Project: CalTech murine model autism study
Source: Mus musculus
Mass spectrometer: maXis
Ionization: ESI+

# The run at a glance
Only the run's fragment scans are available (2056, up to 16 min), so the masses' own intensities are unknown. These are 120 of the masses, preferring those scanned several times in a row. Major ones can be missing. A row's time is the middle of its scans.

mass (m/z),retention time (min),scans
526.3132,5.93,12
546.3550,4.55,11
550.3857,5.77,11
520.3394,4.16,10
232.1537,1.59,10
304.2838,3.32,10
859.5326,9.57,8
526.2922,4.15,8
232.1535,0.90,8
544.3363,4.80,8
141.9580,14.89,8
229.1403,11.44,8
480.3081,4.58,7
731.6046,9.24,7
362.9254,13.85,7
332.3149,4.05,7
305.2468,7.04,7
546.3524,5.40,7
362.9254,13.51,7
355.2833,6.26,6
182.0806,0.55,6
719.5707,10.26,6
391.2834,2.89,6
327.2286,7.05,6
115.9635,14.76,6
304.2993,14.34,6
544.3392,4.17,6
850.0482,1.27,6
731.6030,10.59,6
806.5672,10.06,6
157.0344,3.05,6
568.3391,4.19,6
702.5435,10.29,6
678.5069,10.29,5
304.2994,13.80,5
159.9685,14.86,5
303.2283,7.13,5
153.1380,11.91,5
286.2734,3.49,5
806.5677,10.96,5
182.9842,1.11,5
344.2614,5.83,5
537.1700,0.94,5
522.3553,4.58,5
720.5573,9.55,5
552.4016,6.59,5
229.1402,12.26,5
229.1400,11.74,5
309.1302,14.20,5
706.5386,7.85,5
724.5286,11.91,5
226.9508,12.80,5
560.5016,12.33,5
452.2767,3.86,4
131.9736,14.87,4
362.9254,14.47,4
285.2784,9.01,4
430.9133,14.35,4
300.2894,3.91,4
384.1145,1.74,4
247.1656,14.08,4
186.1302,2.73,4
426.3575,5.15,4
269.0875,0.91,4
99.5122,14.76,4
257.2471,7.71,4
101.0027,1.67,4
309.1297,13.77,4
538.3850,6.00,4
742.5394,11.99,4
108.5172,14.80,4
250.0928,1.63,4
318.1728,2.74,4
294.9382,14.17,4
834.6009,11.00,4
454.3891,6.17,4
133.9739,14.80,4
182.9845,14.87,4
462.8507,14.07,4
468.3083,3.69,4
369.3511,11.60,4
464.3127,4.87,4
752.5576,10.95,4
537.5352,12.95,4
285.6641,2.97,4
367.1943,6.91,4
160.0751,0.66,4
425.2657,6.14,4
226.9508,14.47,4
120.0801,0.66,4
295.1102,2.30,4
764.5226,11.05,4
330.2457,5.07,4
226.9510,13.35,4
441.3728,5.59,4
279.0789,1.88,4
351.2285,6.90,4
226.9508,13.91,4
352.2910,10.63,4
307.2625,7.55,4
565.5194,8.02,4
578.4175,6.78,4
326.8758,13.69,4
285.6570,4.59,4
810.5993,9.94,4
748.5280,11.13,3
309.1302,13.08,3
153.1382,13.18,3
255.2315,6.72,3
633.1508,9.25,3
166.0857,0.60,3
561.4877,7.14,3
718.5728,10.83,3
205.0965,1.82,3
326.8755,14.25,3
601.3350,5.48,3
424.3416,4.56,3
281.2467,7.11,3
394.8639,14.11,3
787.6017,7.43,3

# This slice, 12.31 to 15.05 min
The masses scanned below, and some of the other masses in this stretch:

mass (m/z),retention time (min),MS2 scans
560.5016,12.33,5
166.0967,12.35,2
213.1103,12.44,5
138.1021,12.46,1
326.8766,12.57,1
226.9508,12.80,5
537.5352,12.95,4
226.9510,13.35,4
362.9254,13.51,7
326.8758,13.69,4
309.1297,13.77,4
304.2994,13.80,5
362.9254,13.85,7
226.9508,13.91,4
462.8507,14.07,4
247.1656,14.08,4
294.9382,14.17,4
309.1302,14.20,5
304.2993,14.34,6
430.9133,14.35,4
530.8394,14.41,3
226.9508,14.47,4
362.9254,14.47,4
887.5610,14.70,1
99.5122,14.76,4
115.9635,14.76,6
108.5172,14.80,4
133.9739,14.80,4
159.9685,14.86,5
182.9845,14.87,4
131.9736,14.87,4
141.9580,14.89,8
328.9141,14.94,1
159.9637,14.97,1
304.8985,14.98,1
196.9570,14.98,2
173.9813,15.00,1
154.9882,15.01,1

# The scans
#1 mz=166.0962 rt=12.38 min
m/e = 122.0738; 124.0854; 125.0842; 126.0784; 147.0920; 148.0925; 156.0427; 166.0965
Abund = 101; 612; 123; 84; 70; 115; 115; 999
Tentative composition C8H12N3O+. This scan alone may not settle the call. Confidence 0.61.
Peak assignments: 166.0965 C8H12N3O+ (precursor) | 124.0854 C6H10N3+ (loss of C2H2O)

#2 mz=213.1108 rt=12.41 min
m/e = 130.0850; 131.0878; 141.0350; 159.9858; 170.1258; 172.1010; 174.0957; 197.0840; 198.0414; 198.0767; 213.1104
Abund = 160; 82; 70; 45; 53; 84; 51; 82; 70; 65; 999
Tentative composition C10H14N4Na+. This scan alone may not settle the call.

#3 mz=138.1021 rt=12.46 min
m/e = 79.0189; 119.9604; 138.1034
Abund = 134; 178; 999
Tentative composition C7H12N3+. This scan alone may not settle the call.

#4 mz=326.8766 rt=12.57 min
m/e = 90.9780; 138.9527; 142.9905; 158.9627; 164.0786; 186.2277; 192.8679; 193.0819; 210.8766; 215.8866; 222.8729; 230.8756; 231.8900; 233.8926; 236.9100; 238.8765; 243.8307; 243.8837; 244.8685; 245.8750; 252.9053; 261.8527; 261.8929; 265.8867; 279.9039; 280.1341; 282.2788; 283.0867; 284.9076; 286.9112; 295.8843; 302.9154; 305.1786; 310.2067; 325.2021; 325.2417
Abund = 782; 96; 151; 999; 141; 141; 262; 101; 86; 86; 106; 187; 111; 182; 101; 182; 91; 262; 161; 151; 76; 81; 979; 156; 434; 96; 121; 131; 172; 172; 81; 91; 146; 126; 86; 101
Likely inorganic or metal-containing ion. Confidence 0.65.

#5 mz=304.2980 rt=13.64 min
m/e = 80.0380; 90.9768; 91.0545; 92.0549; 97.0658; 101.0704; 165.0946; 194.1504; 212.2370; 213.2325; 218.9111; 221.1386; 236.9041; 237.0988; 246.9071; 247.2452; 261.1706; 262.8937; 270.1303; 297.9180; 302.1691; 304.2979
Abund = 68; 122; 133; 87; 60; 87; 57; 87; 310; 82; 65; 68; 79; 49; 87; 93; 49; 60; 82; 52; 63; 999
[M]+ of C21H38N; a weak lead is Benzododecinium, CCCCCCCCCCCC[N+](C)(C)Cc1ccccc1 or something close to it.

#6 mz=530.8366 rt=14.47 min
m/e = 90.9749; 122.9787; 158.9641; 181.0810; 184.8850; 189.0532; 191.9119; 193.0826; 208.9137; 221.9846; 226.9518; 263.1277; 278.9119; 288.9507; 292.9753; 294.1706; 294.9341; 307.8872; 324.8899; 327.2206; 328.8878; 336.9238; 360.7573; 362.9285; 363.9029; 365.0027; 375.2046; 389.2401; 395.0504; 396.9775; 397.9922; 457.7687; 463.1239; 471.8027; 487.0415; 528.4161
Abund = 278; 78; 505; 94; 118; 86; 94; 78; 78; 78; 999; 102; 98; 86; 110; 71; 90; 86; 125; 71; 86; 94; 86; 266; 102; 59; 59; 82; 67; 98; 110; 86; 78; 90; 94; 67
Likely inorganic or metal-containing ion. Confidence 0.65.

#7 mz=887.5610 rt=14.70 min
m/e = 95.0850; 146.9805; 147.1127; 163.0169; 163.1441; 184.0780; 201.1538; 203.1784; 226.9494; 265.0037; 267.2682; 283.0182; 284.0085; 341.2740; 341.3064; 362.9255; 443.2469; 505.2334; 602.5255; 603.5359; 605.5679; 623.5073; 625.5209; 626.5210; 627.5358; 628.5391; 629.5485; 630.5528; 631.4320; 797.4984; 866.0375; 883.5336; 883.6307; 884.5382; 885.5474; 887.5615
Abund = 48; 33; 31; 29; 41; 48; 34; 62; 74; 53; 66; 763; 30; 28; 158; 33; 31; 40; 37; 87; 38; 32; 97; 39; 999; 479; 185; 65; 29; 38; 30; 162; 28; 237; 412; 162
Tentative composition C47H84O13P+. This scan alone may not settle the call.

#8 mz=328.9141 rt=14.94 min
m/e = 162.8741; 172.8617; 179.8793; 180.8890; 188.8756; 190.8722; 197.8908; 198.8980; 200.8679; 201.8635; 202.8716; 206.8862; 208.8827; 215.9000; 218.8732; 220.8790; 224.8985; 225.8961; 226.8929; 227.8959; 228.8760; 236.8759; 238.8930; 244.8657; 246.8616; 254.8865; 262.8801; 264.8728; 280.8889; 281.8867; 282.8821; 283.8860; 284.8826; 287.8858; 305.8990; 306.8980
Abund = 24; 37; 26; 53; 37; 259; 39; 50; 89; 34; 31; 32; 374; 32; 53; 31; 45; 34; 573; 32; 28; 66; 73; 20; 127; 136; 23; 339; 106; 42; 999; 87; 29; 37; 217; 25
Likely inorganic or metal-containing ion. Confidence 0.80.

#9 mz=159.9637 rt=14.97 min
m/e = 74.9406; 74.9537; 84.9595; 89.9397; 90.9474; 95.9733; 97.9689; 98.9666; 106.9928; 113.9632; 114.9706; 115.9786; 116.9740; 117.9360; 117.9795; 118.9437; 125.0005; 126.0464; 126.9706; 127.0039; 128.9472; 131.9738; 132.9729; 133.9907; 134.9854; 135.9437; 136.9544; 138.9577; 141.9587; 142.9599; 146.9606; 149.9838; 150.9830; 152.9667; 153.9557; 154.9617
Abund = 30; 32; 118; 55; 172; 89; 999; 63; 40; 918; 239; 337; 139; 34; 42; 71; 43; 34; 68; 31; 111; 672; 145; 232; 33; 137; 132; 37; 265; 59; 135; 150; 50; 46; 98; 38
Likely inorganic or metal-containing ion. Confidence 0.80.

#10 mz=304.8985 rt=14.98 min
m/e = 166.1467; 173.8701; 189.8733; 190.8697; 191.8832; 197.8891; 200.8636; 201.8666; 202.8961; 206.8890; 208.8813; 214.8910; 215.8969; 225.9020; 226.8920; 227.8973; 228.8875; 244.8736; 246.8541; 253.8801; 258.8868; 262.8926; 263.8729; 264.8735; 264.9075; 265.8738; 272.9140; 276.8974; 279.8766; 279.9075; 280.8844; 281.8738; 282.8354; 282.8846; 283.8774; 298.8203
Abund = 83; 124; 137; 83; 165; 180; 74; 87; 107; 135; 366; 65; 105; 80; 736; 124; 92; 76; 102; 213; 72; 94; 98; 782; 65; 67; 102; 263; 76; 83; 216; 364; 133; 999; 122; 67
Likely inorganic or metal-containing ion. Confidence 0.65.

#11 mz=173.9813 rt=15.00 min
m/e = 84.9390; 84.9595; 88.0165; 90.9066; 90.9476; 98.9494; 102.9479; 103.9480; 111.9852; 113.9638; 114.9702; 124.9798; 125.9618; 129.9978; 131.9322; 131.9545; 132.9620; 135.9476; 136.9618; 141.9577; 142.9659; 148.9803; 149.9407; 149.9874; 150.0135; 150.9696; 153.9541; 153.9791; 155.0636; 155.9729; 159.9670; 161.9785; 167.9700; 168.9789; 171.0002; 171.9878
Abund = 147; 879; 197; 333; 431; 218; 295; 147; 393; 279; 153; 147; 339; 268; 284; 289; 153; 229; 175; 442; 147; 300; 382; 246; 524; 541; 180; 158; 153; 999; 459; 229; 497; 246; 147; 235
Likely inorganic or metal-containing ion. Confidence 0.65.

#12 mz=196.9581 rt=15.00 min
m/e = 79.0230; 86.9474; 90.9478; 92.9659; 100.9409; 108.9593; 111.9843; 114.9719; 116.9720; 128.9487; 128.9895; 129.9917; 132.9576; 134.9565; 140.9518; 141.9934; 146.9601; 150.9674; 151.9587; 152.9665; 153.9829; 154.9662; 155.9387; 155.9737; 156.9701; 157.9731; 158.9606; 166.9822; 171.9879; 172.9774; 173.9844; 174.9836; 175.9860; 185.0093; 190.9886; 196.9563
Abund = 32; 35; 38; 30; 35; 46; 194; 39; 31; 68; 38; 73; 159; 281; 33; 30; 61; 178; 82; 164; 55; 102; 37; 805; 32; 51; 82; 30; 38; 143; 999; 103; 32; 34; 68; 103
Likely inorganic or metal-containing ion. Confidence 0.80.

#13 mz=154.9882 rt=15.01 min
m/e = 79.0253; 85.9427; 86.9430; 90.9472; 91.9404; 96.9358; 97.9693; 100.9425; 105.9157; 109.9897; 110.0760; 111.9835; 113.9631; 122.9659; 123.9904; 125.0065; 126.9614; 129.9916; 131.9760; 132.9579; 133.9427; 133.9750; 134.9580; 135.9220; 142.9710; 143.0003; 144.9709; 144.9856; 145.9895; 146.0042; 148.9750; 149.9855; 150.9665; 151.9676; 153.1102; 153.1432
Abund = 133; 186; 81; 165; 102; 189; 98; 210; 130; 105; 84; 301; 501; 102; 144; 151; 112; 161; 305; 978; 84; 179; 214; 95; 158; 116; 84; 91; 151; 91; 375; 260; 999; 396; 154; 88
Likely inorganic or metal-containing ion. Confidence 0.65.

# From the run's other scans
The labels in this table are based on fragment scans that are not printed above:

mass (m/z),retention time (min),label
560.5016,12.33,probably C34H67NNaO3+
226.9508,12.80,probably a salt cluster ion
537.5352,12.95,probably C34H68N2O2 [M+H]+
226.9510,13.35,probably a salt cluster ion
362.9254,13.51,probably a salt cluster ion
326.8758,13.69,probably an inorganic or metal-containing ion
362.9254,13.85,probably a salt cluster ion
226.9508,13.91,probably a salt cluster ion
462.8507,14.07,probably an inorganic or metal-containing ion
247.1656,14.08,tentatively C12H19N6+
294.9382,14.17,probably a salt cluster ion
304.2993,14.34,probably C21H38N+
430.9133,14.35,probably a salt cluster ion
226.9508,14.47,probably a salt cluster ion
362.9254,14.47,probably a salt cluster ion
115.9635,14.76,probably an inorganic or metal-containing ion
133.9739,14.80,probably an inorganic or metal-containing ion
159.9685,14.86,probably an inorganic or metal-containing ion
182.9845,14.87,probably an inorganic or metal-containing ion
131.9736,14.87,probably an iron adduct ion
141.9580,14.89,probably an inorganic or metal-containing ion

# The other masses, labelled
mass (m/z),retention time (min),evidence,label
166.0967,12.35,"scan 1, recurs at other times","tentatively C8H12N3O+ (perhaps background, or a peak's tail)"
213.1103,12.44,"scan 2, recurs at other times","tentatively C10H14N4Na+ (perhaps background, or a peak's tail)"
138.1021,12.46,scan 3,tentatively C7H12N3+
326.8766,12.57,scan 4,probably an inorganic or metal-containing ion
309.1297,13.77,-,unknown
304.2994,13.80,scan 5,"tentatively Benzododecinium or an isomer, C21H38N [M]+, usually a lab contaminant"
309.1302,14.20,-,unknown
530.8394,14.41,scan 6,probably an inorganic or metal-containing ion
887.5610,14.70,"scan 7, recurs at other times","tentatively C47H84O13P+ (perhaps background, or a peak's tail)"
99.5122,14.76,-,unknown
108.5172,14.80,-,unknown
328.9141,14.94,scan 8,probably an inorganic or metal-containing ion
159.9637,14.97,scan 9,probably an inorganic or metal-containing ion
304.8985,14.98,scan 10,probably an inorganic or metal-containing ion
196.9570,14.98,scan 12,probably an inorganic or metal-containing ion
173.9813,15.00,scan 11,probably an inorganic or metal-containing ion
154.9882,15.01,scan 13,probably an inorganic or metal-containing ion